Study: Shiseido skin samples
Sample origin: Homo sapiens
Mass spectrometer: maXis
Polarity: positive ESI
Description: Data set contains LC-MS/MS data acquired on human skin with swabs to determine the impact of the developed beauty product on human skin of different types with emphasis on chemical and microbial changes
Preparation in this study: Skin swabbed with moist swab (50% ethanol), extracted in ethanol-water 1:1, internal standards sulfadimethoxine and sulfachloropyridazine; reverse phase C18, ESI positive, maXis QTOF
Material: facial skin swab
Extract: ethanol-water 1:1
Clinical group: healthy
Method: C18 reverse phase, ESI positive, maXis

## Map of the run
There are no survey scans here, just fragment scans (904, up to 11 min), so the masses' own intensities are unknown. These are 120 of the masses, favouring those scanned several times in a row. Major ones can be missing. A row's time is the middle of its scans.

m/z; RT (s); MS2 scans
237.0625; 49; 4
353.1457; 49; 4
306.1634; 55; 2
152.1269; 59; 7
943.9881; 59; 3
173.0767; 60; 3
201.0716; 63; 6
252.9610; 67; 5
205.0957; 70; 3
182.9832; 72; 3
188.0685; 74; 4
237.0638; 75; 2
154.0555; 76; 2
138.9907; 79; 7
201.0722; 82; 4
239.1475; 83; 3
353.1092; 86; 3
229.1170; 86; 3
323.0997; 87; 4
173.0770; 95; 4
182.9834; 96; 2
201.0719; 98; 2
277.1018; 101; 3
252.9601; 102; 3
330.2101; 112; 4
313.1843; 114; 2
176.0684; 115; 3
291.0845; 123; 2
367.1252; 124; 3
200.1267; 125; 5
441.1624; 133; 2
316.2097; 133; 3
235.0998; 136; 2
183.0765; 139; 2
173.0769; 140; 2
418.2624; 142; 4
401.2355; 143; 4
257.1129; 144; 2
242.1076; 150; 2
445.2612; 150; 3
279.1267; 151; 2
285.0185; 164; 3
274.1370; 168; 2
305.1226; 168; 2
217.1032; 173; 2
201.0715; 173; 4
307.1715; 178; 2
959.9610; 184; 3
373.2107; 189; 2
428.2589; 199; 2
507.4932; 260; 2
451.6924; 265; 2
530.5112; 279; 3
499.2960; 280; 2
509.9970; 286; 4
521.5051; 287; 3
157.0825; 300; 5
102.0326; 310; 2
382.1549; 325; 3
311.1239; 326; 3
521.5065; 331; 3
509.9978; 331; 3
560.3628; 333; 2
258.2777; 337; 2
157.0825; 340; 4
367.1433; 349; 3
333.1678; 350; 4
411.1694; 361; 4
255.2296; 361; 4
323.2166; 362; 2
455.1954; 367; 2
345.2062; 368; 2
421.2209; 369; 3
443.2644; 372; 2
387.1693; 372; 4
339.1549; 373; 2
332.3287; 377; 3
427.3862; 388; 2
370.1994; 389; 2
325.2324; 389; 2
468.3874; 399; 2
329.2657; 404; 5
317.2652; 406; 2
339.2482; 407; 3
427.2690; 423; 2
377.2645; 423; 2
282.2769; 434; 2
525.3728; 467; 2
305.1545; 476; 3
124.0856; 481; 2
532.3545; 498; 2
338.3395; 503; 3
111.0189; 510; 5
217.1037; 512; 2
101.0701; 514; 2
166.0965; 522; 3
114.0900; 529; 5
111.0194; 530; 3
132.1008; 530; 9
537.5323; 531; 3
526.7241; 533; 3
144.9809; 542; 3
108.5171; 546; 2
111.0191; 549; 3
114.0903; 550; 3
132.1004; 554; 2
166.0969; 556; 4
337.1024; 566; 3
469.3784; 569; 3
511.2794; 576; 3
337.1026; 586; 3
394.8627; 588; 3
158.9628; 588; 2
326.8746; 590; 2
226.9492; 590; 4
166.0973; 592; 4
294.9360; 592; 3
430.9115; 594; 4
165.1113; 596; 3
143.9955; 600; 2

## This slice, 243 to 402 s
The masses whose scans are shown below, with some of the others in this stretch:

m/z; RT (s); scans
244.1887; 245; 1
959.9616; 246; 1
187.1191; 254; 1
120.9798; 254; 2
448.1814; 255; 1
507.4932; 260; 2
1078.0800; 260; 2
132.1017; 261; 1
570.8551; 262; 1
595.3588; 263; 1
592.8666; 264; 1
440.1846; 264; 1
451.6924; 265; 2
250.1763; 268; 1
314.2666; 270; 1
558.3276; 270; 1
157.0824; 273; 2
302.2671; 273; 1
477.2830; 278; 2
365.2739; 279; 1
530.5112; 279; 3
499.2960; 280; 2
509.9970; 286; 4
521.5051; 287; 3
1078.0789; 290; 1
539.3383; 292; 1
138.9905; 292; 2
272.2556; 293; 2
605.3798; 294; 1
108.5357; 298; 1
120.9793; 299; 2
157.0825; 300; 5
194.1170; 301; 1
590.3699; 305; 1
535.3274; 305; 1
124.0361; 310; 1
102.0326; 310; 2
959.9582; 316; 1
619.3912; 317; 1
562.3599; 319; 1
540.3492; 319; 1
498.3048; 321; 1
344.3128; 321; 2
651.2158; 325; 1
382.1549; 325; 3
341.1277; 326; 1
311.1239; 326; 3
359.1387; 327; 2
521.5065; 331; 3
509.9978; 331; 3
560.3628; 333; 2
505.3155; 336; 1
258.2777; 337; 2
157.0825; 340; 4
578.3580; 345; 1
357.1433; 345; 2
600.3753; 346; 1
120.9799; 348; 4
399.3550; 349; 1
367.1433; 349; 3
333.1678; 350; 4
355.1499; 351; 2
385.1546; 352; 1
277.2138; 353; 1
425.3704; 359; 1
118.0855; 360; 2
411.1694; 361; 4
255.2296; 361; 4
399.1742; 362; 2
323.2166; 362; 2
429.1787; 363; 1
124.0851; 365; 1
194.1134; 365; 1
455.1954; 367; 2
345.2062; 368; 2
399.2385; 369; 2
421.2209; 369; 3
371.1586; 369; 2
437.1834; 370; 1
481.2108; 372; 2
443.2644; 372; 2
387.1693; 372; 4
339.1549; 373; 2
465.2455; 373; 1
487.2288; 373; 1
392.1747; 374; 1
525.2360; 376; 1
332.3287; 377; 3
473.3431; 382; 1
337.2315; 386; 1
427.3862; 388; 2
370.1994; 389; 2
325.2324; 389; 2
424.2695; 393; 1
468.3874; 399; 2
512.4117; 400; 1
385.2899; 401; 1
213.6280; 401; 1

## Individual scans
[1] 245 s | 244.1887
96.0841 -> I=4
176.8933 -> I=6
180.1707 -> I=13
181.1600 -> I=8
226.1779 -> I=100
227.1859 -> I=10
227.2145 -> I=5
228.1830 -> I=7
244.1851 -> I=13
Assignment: C13H26NO3+; most likely C13H25NO3 as [M+H]+. No structure assigned. A better scan would help confirm this. Estimated probability 0.92.
Fragment ions: 226.1779: C13H24NO2+ (loss of H2O) | 181.1600: C12H21O+ (loss of CH5NO2)

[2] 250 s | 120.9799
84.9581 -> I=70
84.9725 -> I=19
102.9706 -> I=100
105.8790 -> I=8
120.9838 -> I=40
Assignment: Probably not a sample metabolite as such: calcium adduct ion, CaCH5O4+. A better scan would help confirm this. Estimated probability 0.79.

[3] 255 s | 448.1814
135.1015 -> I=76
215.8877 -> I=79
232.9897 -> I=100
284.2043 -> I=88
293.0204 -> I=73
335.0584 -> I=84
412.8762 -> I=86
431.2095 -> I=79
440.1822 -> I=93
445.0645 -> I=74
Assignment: Low-mass fragments fit 135.1015 C6H15O3+.

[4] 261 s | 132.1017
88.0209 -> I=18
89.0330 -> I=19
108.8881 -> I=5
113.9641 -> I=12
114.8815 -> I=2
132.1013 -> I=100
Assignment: Ion formula C6H14NO2+; adduct and structure open.

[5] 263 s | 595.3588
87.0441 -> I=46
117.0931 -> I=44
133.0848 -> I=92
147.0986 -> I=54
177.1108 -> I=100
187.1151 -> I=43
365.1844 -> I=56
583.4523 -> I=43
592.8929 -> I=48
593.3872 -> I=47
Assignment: Low-mass fragments fit 87.0441 C4H7O2+.

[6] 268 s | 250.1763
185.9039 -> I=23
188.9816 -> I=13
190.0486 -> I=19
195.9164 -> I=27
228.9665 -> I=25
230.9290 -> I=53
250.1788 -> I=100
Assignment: Ion formula C13H25NNaO2+; adduct and structure open. This ion alone may not settle the call. Much of the strong signal is not assigned to this ion.

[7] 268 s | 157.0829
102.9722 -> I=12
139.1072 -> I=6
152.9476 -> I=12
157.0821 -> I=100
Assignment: Tentative composition C6H14NaO3+. A better scan would help confirm this.

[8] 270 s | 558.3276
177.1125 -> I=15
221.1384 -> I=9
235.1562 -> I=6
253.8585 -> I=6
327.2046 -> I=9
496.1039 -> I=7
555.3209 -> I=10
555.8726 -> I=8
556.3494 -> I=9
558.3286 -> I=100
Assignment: No annotation.

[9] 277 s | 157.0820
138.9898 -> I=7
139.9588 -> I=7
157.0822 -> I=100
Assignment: Likely inorganic or metal-containing ion. A better scan would help confirm this. Estimated probability 0.56.

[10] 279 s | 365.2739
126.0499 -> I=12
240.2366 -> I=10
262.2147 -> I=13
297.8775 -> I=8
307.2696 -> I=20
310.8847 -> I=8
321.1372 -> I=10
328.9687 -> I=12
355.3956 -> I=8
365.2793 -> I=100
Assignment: Tentative composition C19H38N2NaO3+. A better scan would help confirm this.

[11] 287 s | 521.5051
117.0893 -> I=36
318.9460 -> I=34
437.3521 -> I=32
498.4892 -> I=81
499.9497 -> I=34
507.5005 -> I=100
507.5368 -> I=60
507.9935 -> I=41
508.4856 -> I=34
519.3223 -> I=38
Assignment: Unassigned.

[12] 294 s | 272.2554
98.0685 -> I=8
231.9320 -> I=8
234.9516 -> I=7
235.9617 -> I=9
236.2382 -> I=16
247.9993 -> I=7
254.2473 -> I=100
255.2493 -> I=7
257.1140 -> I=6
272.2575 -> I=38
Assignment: C16H34NO2+; most likely C16H33NO2 as [M+H]+. No structure assigned. A better scan would help confirm this. Estimated probability 0.91.
Fragment ions: 272.2575: precursor | 254.2473: C16H32NO+ (loss of H2O) | 236.2382: C16H30N+ (loss of 2 H2O)

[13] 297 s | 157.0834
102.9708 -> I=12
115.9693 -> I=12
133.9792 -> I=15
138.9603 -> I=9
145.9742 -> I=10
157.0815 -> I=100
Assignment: Likely inorganic or metal-containing ion. A better scan would help confirm this. Estimated probability 0.62.

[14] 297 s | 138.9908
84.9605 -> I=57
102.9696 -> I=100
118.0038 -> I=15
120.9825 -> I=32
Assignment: Probably not a sample metabolite as such: calcium adduct ion, CaCH7O5+. Estimated probability 0.79.

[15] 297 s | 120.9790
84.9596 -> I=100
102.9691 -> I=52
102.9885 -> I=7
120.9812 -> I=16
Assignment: Likely inorganic or metal-containing ion. A better scan would help confirm this. Estimated probability 0.70.

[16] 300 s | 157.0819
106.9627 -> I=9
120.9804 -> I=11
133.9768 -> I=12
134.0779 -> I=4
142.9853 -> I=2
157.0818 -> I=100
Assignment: Likely inorganic or metal-containing ion. A better scan would help confirm this. Estimated probability 0.53.

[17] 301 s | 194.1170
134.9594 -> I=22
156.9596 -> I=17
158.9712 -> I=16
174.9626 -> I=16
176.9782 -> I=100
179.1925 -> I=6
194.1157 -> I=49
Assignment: Tentative composition C11H16NO2+. Much of the strong signal is not assigned to this ion.

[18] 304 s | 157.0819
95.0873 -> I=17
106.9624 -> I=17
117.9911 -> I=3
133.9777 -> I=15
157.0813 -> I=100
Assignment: Likely inorganic or metal-containing ion. A better scan would help confirm this. Estimated probability 0.66.

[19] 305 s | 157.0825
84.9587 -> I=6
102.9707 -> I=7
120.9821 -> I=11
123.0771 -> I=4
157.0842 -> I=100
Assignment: Likely inorganic or metal-containing ion. A better scan would help confirm this. Estimated probability 0.64.

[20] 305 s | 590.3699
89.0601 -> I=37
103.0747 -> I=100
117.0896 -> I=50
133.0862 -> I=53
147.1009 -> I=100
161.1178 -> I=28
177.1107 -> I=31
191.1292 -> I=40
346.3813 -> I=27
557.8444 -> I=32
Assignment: Low-mass fragments fit 89.0601 C4H9O2+. Tentative formulas, best first: C33H52NO8+, score 0.24.

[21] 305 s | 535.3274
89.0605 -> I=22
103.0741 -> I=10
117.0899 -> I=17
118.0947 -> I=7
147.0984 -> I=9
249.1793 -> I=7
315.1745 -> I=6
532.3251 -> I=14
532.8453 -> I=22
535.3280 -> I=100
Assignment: Low-mass fragments fit 89.0605 C4H9O2+.

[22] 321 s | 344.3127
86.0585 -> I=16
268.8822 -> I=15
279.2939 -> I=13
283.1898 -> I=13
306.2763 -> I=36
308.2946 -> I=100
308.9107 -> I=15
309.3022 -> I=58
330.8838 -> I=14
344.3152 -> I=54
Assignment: Ion formula C20H42NO3+; adduct and structure open. A better scan would help confirm this. Estimated probability 0.94.
Fragment ions: 344.3152: precursor | 308.2946: C20H38NO+ (loss of 2 H2O) | 86.0585: C4H8NO+

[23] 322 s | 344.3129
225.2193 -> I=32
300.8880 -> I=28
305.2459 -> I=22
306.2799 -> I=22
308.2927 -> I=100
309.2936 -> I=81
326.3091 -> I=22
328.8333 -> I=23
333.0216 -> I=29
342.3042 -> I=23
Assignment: Ion formula C20H42NO3+; adduct and structure open. A better scan would help confirm this.

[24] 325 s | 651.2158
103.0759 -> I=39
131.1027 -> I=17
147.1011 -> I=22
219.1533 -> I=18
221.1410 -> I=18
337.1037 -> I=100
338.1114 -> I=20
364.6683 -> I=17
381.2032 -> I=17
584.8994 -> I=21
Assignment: [2M+Na]+ of C18H18O5, probably Diethylene glycol dibenzoate, O=C(OCCOCCOC(=O)c1ccccc1)c1ccccc1. This ion alone may not settle the call. Estimated probability 0.72.
Fragment ions: 147.1011: C7H15O3+ | 103.0759: C5H11O2+

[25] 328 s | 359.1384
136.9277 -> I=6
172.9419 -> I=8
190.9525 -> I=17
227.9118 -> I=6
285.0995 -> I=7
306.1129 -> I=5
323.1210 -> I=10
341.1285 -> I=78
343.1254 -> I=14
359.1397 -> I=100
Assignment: Neutral losses: H2O to 341.1285. Tentative formulas, best first: C13H29O7P2+, score 0.33.

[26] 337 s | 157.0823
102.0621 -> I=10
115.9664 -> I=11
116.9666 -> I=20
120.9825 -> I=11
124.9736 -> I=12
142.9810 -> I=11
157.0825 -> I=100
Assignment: Likely inorganic or metal-containing ion. A better scan would help confirm this. Estimated probability 0.64.

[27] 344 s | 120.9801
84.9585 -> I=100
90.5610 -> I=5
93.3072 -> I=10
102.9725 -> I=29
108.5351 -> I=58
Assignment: Probably not a sample metabolite as such: calcium adduct ion, CaCH5O4+. A better scan would help confirm this. Estimated probability 0.80.

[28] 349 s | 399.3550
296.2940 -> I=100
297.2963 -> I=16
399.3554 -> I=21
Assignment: [M+H]+ of C23H46N2O3; probably pendecamaine, CCCCCCCCCCCCCCCC(=O)NCCC[N+](C)(C)CC(=O)[O-] or a near isomer. Estimated probability 0.80. Class: Carboxylic acids and derivatives.
Fragment ions: 399.3554: precursor | 296.2940: C19H38NO+

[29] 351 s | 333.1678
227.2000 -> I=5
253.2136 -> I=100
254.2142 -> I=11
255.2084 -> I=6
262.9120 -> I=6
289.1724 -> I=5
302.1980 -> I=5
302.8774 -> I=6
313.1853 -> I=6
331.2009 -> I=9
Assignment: [M+Na]+ of C14H30O5S; a weak lead is C12-ae1s (tentative), CCCCCCCCCCCCOCCOS(=O)(=O)O or something close to it. Estimated probability 0.58. Class: Organic sulfuric acids and derivatives. A better scan would help confirm this.
Fragment ions: 253.2136: C14H30NaO2+ (loss of SO3) | 227.2000: C14H27O2+

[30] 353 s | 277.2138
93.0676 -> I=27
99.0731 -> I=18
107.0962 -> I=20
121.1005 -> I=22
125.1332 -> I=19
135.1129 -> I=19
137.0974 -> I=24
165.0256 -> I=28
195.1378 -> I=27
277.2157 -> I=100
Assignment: Tentative composition C18H29O2+. A better scan would help confirm this. Much of the strong signal is not assigned to this ion.

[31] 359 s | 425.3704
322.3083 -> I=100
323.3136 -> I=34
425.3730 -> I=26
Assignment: [M+H]+ of C25H48N2O3; a weak lead is CCCCCCCCC=CCCCCCCCC(=O)NCCC[N+](C)(C)CC(=O)[O-] or something close to it. Estimated probability 0.69.
Fragment ions: 425.3730: precursor | 322.3083: C21H40NO+

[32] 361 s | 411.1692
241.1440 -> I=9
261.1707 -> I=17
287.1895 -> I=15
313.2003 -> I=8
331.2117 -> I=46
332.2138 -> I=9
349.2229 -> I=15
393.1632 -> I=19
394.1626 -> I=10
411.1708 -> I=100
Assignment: Neutral losses: SO3 to 331.2117. Tentative formulas, best first: C17H33O7P2+, score 0.10.

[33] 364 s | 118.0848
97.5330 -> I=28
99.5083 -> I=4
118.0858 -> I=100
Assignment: Tentative composition C5H12NO2+. A better scan would help confirm this.

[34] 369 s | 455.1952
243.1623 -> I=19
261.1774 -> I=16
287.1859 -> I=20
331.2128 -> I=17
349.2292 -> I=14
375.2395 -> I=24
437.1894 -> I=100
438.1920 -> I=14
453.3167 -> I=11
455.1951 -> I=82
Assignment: Neutral losses: SO3 to 375.2395. Tentative formulas, best first: C19H37O8P2+, score 0.16.

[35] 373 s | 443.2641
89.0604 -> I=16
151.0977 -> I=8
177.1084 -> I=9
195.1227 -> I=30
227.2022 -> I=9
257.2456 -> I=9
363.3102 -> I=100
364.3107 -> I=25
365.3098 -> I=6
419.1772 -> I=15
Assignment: [M+H]+ of C20H42O8S; probably CCCCCCCCCCCCOCCOCCOCCOCCOS(=O)(=O)O or a near isomer. Estimated probability 0.71. Class: Organic sulfuric acids and derivatives.
Fragment ions: 363.3102: C20H43O5+ (loss of SO3) | 257.2456: C16H33O2+ | 227.2022: C14H27O2+ | 151.0977: C6H15O4+ | 89.0604: C4H9O2+

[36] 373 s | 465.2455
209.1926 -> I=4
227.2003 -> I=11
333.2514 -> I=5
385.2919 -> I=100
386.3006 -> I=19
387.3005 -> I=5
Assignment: Elutes with scan 35, and the two masses fit one molecule, C20H42O8S, as [M+H]+ there and [M+Na]+ here. [M+Na]+ of C20H42O8S; a weak lead is CCCCCCCCCCCCOCCOCCOCCOCCOS(=O)(=O)O or something close to it. A better scan would help confirm this. Estimated probability 0.56.
Fragment ions: 385.2919: C20H42NaO5+ (loss of SO3) | 227.2003: C14H27O2+ | 209.1926: C14H25O+

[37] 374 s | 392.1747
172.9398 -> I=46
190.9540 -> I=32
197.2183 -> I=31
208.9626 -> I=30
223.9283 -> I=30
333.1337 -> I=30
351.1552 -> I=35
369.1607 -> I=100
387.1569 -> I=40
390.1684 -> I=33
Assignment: Unassigned.

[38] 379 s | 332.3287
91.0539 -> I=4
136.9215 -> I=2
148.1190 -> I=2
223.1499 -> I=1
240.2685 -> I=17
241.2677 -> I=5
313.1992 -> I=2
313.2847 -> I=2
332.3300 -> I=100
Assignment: Benzyl-dimethyl-tetradecylammonium, CCCCCCCCCCCCCC[N+](C)(C)Cc1ccccc1 or a close isomer (C23H42N, [M]+). Estimated probability 0.91. Class: Benzene and substituted derivatives. A better scan would help confirm this.
Fragment ions: 332.3300: precursor | 240.2685: C16H34N+ (loss of C7H8) | 91.0539: C7H7+
Ranked candidates: 39% Benzyl-dimethyl-tetradecylammonium, CCCCCCCCCCCCCC[N+](C)(C)Cc1ccccc1 as [M]+ | 4% N-benzylhexadecan-1-amine, CCCCCCCCCCCCCCCCNCc1ccccc1 as [M+H]+ | 4% Piptamine(antibiotic), CCCCCCCCCCCCCCCN(C)Cc1ccccc1 as [M+H]+ | 53% none of these

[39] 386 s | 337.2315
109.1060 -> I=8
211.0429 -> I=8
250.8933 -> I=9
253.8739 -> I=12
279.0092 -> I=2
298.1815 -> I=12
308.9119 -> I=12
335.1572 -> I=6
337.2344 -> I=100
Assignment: Tentative composition C18H34NaO4+. This ion alone may not settle the call.

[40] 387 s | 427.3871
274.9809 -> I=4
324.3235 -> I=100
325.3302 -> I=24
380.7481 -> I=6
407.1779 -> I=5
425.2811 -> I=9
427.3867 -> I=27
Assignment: Ion formula C25H51N2O3+; adduct and structure open. A better scan would help confirm this. Estimated probability 0.91.
Fragment ions: 427.3867: precursor | 324.3235: C21H42NO+
Ranked candidates for C25H50N2O3 [M+H]+: 40% carboxymethyl-dimethyl-[3-(octadecanoylamino)propyl]azanium, CCCCCCCCCCCCCCCCCC(=O)NCCC[N+](C)(C)CC(=O)[O-] | 4% CC(C)CCCCCCCCCCCCCCC(=O)NCCC[N+](C)(C)CC(=O)[O-] | 56% none of these

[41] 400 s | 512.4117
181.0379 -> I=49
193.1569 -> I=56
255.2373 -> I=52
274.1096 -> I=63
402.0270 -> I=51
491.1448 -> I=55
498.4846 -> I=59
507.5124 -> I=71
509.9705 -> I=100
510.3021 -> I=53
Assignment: Ion formula C26H58NO8+; adduct and structure open. A better scan would help confirm this. Much of the strong signal is not assigned to this ion.

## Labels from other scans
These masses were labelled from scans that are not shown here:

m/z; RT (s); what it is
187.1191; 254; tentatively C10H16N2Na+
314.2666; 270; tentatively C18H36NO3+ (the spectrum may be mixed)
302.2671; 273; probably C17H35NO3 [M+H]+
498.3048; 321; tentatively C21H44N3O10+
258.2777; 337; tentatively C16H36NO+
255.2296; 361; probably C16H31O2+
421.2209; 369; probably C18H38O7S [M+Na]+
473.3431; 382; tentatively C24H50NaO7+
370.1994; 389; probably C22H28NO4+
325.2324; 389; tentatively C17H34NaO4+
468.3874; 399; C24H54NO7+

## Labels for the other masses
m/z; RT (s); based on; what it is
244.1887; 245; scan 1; probably C13H25NO3 [M+H]+
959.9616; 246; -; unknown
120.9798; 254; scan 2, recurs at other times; probably a calcium adduct ion (perhaps background, or a peak's tail)
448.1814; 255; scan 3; unknown
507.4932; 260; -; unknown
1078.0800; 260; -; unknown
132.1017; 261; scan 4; probably C6H14NO2+
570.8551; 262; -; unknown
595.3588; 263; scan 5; unknown
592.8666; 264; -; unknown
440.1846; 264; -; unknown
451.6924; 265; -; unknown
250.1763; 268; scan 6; probably C13H25NNaO2+ (the spectrum may be mixed)
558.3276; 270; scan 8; unknown
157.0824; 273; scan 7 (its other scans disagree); tentatively C6H14NaO3+
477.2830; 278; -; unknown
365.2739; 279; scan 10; tentatively C19H38N2NaO3+
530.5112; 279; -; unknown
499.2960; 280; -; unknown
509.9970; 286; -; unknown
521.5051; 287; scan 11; unknown
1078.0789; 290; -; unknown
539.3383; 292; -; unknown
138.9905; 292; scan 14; probably a calcium adduct ion
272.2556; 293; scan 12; probably C16H33NO2 [M+H]+
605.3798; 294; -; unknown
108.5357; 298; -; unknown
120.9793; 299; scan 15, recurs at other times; probably an inorganic or metal-containing ion (perhaps background, or a peak's tail)
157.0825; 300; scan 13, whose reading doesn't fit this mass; unknown
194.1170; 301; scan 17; tentatively C11H16NO2+ (the spectrum may be mixed)
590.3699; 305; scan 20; unknown
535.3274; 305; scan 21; unknown
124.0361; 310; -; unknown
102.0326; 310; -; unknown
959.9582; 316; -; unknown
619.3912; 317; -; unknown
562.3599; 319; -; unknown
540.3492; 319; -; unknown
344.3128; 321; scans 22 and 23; probably C20H42NO3+
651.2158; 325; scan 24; likely Diethylene glycol dibenzoate, C18H18O5 [2M+Na]+, usually a lab contaminant
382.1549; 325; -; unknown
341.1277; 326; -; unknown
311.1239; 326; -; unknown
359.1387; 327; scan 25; unknown
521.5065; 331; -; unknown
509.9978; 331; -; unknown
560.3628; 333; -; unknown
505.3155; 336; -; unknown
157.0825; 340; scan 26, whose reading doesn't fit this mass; unknown
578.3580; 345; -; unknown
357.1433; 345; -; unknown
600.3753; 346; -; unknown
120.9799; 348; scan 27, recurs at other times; probably a calcium adduct ion (perhaps background, or a peak's tail)
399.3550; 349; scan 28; likely pendecamaine or an isomer, C23H46N2O3 [M+H]+, usually a lab contaminant
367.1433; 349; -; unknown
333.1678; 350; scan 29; tentatively C12-ae1s (tentative) or an isomer, C14H30O5S [M+Na]+, usually a lab contaminant
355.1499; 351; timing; probably [M+2Na-H]+ of the molecule that gives 333.1678 (tentatively C12-ae1s (tentative) or an isomer), usually a lab contaminant
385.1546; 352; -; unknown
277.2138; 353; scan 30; tentatively C18H29O2+ (the spectrum may be mixed)
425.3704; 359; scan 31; tentatively CCCCCCCCC=CCCCCCCCC(=O)NCCC[N+](C)(C)CC(=O)[O-] or an isomer, C25H48N2O3 [M+H]+, usually a lab contaminant
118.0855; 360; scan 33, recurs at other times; tentatively C5H12NO2+ (perhaps background, or a peak's tail)
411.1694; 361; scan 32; unknown
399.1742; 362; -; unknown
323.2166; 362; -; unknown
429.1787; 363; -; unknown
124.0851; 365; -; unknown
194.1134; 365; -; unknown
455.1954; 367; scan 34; unknown
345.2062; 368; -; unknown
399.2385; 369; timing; probably [M+H]+ of the molecule that gives 421.2209 (C18H38O7S)
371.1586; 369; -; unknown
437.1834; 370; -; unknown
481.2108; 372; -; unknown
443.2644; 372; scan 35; likely CCCCCCCCCCCCOCCOCCOCCOCCOS(=O)(=O)O or an isomer, C20H42O8S [M+H]+, usually a lab contaminant
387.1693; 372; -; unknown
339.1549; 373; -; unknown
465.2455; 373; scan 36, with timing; probably [M+Na]+ of the molecule that gives 443.2644 (likely CCCCCCCCCCCCOCCOCCOCCOCCOS(=O)(=O)O or an isomer), usually a lab contaminant
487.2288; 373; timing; probably [M+2Na-H]+ of the molecule that gives 443.2644 (likely CCCCCCCCCCCCOCCOCCOCCOCCOS(=O)(=O)O or an isomer), usually a lab contaminant
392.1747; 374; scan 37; unknown
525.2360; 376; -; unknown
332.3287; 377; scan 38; likely Benzyl-dimethyl-tetradecylammonium or an isomer, C23H42N [M]+, usually a lab contaminant
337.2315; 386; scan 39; tentatively C18H34NaO4+
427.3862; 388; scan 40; probably C25H51N2O3+
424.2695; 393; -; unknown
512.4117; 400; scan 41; probably C26H58NO8+ (the spectrum may be mixed)
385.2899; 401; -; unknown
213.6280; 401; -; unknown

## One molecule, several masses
- At 350 s, 2 masses probably come from one molecule, tentatively C12-ae1s (tentative) or an isomer (C14H30O5S), usually a lab contaminant: 333.1678 [M+Na]+ and 355.1499 [M+2Na-H]+.
- At 369 s, 2 masses probably come from one molecule, C18H38O7S: 421.2209 [M+Na]+ and 399.2385 [M+H]+.
- At 372 s, 3 masses probably come from one molecule, likely CCCCCCCCCCCCOCCOCCOCCOCCOS(=O)(=O)O or an isomer (C20H42O8S), usually a lab contaminant: 443.2644 [M+H]+, 465.2455 [M+Na]+ and 487.2288 [M+2Na-H]+.